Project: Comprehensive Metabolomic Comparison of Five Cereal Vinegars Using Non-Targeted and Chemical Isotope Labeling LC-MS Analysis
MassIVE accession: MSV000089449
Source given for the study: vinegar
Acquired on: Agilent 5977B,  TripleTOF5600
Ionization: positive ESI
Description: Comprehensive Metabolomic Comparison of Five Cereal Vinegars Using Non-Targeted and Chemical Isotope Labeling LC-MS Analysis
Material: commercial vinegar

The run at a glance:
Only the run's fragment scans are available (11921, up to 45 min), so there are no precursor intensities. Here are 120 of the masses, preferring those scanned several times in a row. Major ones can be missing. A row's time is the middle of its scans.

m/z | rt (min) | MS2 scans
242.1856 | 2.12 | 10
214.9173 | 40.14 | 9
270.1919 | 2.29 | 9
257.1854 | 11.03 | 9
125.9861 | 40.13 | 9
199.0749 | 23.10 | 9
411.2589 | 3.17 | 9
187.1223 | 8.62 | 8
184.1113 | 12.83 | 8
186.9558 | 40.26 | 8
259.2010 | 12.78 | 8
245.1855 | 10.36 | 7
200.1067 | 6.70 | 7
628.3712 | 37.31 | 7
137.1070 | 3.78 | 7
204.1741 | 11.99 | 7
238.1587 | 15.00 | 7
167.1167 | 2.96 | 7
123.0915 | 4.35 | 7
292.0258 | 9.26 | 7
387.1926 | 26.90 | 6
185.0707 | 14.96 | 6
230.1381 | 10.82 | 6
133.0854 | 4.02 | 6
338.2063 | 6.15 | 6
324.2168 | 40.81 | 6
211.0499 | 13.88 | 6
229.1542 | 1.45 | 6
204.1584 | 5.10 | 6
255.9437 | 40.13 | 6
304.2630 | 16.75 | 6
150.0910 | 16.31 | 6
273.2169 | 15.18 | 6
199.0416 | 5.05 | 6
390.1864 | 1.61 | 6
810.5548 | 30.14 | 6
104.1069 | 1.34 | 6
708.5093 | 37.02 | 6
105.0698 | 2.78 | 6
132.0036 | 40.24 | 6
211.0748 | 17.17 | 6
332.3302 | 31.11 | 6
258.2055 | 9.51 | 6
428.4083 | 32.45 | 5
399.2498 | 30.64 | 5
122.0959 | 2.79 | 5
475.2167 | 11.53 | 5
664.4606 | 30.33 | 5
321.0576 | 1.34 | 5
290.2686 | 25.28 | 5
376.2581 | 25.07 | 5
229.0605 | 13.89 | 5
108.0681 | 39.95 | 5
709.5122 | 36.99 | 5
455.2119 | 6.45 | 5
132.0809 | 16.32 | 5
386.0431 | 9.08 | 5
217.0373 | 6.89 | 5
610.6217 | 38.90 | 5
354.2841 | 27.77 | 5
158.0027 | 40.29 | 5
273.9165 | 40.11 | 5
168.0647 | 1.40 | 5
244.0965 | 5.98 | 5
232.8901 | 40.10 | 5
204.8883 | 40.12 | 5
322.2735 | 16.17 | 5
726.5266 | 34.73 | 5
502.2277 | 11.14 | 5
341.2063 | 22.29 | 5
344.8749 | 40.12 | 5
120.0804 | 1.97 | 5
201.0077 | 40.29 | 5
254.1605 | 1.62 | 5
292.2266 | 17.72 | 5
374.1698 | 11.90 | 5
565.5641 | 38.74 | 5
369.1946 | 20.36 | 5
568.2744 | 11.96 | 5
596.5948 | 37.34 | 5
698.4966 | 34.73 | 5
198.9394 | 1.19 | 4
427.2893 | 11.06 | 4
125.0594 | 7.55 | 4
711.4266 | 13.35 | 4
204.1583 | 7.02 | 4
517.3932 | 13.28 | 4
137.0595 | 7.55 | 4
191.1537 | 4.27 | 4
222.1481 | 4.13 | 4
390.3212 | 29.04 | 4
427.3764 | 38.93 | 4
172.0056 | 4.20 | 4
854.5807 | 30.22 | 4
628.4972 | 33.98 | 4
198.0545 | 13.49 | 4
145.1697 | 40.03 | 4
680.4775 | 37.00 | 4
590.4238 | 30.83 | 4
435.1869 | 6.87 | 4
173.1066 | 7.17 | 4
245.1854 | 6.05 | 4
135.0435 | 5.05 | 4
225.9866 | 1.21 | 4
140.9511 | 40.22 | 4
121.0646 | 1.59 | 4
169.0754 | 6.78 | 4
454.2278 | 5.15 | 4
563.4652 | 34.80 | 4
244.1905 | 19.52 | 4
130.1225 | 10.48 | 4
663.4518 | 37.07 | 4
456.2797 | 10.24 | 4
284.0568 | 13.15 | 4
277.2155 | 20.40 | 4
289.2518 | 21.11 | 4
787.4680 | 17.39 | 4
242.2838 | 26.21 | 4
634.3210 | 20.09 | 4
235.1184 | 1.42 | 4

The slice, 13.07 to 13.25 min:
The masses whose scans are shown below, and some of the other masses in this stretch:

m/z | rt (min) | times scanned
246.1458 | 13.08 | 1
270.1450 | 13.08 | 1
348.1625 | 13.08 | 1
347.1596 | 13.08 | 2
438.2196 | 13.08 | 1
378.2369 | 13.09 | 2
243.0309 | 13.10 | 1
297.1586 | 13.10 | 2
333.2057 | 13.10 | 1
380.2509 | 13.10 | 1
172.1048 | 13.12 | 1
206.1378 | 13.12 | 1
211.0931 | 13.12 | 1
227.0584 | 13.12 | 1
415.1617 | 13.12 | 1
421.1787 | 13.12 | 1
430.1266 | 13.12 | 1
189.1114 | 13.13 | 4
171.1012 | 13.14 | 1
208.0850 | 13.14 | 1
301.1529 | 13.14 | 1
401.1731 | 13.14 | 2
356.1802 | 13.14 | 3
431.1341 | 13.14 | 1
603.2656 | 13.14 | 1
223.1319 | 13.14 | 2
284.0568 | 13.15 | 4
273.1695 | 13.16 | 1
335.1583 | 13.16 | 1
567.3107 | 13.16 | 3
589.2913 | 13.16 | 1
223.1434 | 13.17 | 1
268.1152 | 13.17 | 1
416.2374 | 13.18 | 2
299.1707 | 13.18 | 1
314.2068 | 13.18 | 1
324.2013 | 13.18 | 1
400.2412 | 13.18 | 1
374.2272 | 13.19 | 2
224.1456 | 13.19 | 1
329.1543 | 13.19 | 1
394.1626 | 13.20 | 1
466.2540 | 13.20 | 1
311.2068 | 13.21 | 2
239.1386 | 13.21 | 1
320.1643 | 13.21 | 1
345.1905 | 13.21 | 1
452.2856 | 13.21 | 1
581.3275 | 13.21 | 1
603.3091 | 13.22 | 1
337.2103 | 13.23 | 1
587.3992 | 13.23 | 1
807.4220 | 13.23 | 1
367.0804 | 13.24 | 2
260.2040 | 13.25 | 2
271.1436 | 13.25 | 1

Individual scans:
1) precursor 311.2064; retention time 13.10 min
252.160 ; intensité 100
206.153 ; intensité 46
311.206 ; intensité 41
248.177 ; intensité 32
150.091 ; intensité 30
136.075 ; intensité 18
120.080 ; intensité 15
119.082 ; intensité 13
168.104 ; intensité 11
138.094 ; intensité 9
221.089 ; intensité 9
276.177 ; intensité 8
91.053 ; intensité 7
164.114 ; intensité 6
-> Tentative formulas, best first: C15H27N4O3+, score 0.32.

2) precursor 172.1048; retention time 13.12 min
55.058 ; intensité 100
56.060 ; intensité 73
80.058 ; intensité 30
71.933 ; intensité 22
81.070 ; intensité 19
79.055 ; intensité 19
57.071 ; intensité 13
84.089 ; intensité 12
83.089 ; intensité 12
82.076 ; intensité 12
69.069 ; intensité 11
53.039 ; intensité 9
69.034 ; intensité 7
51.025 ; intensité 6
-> The ion is C9H15O3+. The selected precursor is its M+1 isotope peak.

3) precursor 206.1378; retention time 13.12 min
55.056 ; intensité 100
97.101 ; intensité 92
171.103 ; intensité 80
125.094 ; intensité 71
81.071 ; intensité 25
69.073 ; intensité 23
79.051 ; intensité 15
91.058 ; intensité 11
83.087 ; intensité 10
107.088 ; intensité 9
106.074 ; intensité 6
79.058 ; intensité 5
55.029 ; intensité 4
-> The ion is C9H20NO4+. Another ion of the same compound would help confirm this. Some main peaks are unassigned, so the spectrum may be mixed.

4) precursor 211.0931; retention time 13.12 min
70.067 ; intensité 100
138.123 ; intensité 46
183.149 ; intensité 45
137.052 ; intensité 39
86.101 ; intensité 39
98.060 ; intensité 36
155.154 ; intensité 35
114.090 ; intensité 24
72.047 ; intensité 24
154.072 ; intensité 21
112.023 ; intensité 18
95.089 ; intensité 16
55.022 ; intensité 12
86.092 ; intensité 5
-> The ion is C9H16NaO4+. Another ion of the same compound would help confirm this. Some main peaks are unassigned, so the spectrum may be mixed.

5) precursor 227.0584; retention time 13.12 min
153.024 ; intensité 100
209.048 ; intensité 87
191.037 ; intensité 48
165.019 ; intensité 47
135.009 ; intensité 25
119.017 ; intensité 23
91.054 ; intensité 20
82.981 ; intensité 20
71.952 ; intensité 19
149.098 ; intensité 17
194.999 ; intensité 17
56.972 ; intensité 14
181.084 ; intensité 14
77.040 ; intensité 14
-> Likely OCC(O)CSc1ncnc2[nH]cnc12 (C8H10N4O2S, [M+H]+). Confidence 0.71.
Ranked candidates for C8H10N4O2S [M+H]+: OCC(O)CSc1ncnc2[nH]cnc12 71% | other 29%
Fragment ions: m/z 77.040 C6H5+ | m/z 119.017 C4H7O2S+ | m/z 153.024 C5H5N4S+ from *Sc1ncnc2[nH]cnc12 | m/z 181.084 C8H11N3O2+• | m/z 209.048 C8H9N4OS+

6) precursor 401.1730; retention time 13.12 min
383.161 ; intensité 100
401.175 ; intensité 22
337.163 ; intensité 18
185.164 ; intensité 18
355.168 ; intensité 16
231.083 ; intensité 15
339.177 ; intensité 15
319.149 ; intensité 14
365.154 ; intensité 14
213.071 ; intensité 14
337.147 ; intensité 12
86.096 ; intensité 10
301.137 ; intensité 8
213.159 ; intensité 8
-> Losses from the precursor: 2 H2O to 365.154, CH2O2 to 355.168. Low-mass fragments fit 86.096 C5H12N+.

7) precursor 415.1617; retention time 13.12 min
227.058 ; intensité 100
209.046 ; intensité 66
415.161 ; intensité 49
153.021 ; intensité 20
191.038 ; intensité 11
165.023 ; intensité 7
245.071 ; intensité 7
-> Likely metal adduct ion. Confidence 0.53.

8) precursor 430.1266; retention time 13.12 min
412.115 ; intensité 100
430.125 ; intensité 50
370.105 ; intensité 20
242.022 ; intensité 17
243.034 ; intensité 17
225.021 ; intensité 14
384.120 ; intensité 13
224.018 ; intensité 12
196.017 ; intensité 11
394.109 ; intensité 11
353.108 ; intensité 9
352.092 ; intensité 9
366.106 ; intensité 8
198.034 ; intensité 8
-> Tentative formulas, best first: C17H24N3O8S+, score 0.69. Top candidate: [M+H]+ of C17H23N3O8S. Assuming C17H24N3O8S+: peaks explained: 412.115 C17H22N3O7S+, 394.109 C17H20N3O6S+, 384.120 C16H22N3O6S+, 370.105 C15H20N3O6S+, 243.034 C10H11O5S+, 242.022 C8H8N3O4S+, 196.017 C7H6N3O2S+. Losses from the precursor: 2 H2O to 394.109, C2H4O2 to 370.105.

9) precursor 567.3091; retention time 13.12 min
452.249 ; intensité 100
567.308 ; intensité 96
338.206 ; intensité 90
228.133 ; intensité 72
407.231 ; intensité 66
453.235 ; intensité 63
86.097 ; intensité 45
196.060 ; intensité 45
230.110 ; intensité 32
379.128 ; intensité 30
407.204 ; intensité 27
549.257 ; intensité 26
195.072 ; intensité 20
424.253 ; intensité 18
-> Low-mass fragments fit 86.097 C5H12N+.

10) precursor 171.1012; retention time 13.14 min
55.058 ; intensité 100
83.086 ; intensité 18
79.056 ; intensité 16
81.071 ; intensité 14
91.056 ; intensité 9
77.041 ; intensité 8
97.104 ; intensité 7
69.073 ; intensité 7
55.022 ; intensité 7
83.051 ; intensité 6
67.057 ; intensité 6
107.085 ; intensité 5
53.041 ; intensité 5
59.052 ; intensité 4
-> The ion is C9H15O3+. Another ion of the same compound would help confirm this. Some main peaks are unassigned, so the spectrum may be mixed.

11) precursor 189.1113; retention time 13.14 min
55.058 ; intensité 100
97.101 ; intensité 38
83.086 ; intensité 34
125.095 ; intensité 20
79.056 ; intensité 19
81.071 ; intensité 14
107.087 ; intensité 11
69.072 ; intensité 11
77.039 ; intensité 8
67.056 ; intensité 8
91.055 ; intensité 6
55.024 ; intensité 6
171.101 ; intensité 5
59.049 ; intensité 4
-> The ion is C9H17O4+. This scan alone may not settle the call. Some main peaks are unassigned, so the spectrum may be mixed.

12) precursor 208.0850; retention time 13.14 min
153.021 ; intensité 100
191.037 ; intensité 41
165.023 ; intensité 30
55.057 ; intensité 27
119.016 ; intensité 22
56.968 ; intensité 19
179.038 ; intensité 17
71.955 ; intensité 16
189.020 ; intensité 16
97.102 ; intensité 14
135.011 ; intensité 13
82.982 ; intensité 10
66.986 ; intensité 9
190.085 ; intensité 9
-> No confident match or formula.

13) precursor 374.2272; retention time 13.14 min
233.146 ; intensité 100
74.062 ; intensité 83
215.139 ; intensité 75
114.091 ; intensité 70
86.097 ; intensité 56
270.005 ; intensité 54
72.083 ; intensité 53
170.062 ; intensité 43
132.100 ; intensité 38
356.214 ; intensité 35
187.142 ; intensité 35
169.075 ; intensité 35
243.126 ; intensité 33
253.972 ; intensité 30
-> Best ion formula, uncertain: C17H32N3O6+. This scan alone may not settle the call.

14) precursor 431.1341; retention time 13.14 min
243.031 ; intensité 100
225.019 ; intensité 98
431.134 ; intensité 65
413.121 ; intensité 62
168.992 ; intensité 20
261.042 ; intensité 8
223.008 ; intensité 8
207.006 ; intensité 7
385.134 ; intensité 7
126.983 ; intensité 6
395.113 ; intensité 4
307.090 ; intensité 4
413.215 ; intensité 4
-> Likely iron adduct ion: FeC18H31O8+. Confidence 0.52.

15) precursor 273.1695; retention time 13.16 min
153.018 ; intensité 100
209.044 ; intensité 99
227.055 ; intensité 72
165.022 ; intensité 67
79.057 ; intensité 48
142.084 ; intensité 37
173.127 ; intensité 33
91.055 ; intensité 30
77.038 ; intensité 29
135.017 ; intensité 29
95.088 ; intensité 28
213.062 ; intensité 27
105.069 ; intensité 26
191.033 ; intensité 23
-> Low-mass fragments fit 91.055 C7H7+.

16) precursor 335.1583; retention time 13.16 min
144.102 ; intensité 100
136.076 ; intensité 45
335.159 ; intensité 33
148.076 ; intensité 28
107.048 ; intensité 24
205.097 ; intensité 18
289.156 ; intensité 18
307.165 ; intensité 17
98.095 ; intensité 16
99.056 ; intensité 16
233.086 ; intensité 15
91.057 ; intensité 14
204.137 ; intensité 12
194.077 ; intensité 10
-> Likely formula C17H22N2O5 ([M+H]+, ion C17H23N2O5+). Confidence 0.92. Likely class: Carboxylic acids and derivatives.
Fragment ions: m/z 98.095 C6H12N+ | m/z 99.056 C4H7N2O+ | m/z 107.048 C7H7O+ | m/z 136.076 C8H10NO+ | m/z 144.102 C7H14NO2+ | m/z 148.076 C9H10NO+ | m/z 204.137 C13H18NO+ | m/z 205.097 C11H13N2O2+ | m/z 289.156 C16H21N2O3+ | m/z 307.165 C16H23N2O4+ | m/z 335.159 C17H23N2O5+ precursor

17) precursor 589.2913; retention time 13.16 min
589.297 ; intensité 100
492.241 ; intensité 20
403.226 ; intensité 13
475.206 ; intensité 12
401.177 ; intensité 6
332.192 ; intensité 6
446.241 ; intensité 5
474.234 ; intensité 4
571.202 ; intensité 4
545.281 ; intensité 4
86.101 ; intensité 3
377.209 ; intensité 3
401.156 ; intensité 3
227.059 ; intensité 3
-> Likely formula C26H42N6O8 ([M+Na]+, ion C26H42N6NaO8+). Confidence 0.91. Likely class: Polypeptides. Another ion of the same compound would help confirm this.
Fragment ions: m/z 492.241 C21H35N5NaO7+ | m/z 545.281 C25H40N5NaO7+• | m/z 589.297 C26H42N6NaO8+ precursor

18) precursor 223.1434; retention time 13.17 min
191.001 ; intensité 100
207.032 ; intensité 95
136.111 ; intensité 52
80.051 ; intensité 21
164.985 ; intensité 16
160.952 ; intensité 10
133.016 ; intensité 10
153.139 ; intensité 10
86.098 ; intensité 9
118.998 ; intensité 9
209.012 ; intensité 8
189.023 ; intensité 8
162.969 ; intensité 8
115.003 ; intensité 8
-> Low-mass fragments fit 153.139 C9H17N2+.

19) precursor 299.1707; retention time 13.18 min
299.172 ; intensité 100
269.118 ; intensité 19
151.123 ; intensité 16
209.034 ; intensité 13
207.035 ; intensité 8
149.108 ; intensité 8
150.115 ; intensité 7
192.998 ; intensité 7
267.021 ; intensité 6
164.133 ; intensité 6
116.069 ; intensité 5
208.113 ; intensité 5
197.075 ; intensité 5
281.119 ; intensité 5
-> Low-mass fragments fit 151.123 C9H15N2+.

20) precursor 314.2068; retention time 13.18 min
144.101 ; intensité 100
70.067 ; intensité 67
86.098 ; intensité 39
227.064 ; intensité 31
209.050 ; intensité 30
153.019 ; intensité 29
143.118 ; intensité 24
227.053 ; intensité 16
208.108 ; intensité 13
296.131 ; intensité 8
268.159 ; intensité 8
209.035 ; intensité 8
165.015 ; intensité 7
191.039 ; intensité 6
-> Likely formula C15H27N3O4 ([M+H]+, ion C15H28N3O4+).

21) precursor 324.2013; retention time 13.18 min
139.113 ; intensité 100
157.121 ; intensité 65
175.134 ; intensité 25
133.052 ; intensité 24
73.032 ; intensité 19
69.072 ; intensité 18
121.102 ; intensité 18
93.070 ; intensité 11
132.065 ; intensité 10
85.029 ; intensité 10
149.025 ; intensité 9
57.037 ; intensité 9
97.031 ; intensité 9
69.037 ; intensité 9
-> The ion is C14H30NO7+. This scan alone may not settle the call. Confidence 0.91.
Fragment ions: m/z 85.029 C4H5O2+ | m/z 93.070 C7H9+ | m/z 121.102 C9H13+ | m/z 157.121 C9H17O2+ | m/z 175.134 C9H19O3+

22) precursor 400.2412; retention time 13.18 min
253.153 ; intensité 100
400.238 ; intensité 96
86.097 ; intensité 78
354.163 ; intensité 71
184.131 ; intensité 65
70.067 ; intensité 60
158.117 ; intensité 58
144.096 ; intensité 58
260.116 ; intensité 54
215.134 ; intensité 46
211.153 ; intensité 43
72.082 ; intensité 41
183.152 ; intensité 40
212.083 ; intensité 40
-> Low-mass fragments fit 86.097 C5H12N+.

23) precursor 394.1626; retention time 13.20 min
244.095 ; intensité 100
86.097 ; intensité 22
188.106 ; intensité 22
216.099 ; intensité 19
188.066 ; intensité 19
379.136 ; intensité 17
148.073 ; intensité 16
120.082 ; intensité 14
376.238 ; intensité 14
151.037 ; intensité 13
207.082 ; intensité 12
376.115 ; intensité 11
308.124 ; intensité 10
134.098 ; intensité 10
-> Low-mass fragments fit 86.097 C5H12N+.

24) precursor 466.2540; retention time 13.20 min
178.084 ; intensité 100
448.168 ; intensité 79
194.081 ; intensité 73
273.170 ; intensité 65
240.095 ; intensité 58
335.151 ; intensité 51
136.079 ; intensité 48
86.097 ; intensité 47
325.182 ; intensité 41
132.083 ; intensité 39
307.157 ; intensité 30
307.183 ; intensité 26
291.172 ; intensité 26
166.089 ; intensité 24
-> Low-mass fragments fit 86.097 C5H12N+.

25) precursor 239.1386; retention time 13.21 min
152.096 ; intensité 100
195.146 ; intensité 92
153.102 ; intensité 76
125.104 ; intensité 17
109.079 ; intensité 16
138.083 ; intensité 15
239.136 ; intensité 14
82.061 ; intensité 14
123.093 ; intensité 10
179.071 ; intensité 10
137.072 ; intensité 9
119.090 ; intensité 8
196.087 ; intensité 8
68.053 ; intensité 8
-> No confident match or formula.

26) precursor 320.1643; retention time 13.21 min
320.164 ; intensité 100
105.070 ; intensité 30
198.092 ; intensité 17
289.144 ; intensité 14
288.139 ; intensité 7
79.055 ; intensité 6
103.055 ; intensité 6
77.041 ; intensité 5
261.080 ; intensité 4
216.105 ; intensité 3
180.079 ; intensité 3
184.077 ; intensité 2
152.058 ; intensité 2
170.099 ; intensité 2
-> Likely formula C21H21NO2 ([M+H]+, ion C21H22NO2+). Confidence 0.84.
Fragment ions: m/z 79.055 C6H7+ | m/z 103.055 C8H7+ | m/z 105.070 C8H9+ | m/z 198.092 C13H12NO+ | m/z 288.139 C20H18NO+ | m/z 320.164 C21H22NO2+ precursor

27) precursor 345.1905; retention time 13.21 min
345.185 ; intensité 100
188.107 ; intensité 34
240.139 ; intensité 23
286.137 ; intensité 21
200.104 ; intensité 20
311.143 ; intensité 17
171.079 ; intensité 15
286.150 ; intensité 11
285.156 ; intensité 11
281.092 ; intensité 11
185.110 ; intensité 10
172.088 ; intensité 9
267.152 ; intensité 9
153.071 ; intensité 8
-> No annotation.

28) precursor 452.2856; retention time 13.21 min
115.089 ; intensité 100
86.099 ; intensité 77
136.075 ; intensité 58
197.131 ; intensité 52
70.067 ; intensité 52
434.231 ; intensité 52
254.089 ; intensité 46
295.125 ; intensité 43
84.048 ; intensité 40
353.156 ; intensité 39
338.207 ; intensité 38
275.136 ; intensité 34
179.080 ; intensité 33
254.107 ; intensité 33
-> Unassigned.

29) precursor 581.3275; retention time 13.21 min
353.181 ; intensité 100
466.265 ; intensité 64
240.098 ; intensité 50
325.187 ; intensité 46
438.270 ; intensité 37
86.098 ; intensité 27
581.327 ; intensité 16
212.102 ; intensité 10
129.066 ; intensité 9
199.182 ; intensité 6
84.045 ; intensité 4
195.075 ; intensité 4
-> Likely formula C27H44N6O8 ([M+H]+, ion C27H45N6O8+). Confidence 0.99. Likely class: Polypeptides.
Fragment ions: m/z 84.045 C4H6NO+ | m/z 86.098 C5H12N+ | m/z 129.066 C5H9N2O2+ | m/z 240.098 C10H14N3O4+ | m/z 353.181 C16H25N4O5+ | m/z 438.270 C21H36N5O5+ | m/z 466.265 C22H36N5O6+ | m/z 581.327 C27H45N6O8+ precursor

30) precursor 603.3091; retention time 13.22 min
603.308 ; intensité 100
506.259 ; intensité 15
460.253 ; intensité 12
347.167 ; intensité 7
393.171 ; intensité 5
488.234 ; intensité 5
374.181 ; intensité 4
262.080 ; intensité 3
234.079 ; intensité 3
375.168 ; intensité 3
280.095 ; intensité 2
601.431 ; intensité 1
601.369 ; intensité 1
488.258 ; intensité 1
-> Comes out with scan 29, and together they fit one molecule, C27H44N6O8, as [M+H]+ there and [M+Na]+ here. The ion is then C27H44N6NaO8+.
Fragment ions: m/z 375.168 C18H23N4O5+ | m/z 488.234 C21H33N6NaO6+• | m/z 603.308 C27H44N6NaO8+ precursor

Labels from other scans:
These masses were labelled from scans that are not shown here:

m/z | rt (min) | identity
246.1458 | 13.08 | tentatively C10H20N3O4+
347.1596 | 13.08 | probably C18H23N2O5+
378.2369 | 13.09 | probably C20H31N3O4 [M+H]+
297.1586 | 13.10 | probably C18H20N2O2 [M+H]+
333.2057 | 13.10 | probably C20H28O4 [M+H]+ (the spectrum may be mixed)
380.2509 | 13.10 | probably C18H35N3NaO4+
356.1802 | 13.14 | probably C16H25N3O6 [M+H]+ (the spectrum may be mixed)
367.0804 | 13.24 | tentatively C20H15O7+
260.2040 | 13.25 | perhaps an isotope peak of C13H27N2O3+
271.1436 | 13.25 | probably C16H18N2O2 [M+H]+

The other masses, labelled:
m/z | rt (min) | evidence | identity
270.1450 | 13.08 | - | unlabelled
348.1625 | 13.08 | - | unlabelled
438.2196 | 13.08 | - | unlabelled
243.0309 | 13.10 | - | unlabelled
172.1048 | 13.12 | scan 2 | perhaps an isotope peak of C9H15O3+
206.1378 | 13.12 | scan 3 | probably C9H20NO4+ (the spectrum may be mixed)
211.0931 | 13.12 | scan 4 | probably C9H16NaO4+ (the spectrum may be mixed)
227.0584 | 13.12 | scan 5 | likely OCC(O)CSc1ncnc2[nH]cnc12, C8H10N4O2S [M+H]+
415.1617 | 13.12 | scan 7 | probably a metal adduct ion
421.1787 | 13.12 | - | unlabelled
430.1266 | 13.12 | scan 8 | unlabelled
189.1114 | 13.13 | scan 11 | probably C9H17O4+ (the spectrum may be mixed)
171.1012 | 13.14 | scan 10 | probably C9H15O3+ (the spectrum may be mixed)
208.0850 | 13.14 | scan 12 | unlabelled
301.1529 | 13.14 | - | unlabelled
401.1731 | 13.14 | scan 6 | unlabelled
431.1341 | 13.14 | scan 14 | probably an iron adduct ion
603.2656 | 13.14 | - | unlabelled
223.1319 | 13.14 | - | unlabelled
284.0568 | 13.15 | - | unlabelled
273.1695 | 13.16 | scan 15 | unlabelled
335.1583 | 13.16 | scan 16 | probably C17H22N2O5 [M+H]+
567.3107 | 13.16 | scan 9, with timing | probably [M+H]+ of the molecule that gives 589.2913 (C26H42N6O8)
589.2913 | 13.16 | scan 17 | probably C26H42N6O8 [M+Na]+
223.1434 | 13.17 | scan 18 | unlabelled
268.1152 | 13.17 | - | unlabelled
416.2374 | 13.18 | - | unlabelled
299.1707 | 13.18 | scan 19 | unlabelled
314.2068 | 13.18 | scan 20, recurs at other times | probably C15H27N3O4 [M+H]+ (perhaps background, or a peak's tail)
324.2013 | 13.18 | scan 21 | probably C14H30NO7+
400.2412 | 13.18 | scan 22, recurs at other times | unlabelled (perhaps background, or a peak's tail)
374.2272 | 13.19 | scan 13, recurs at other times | tentatively C17H32N3O6+ (perhaps background, or a peak's tail)
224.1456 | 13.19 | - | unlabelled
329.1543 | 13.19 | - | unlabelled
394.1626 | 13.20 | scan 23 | unlabelled
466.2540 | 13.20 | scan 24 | unlabelled
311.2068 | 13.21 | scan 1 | unlabelled
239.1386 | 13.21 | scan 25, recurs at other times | unlabelled (perhaps background, or a peak's tail)
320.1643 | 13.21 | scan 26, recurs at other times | probably C21H21NO2 [M+H]+ (perhaps background, or a peak's tail)
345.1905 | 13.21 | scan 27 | unlabelled
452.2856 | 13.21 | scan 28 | unlabelled
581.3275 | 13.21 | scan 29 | probably C27H44N6O8 [M+H]+
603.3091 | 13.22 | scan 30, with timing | probably [M+Na]+ of the molecule that gives 581.3275 (C27H44N6O8)
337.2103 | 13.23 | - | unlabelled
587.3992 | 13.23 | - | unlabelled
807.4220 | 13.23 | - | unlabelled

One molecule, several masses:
- At 13.16 min, 2 masses probably come from one molecule, C26H42N6O8: 589.2913 [M+Na]+ and 567.3107 [M+H]+.
- At 13.21 min, 2 masses probably come from one molecule, C27H44N6O8: 581.3275 [M+H]+ and 603.3091 [M+Na]+.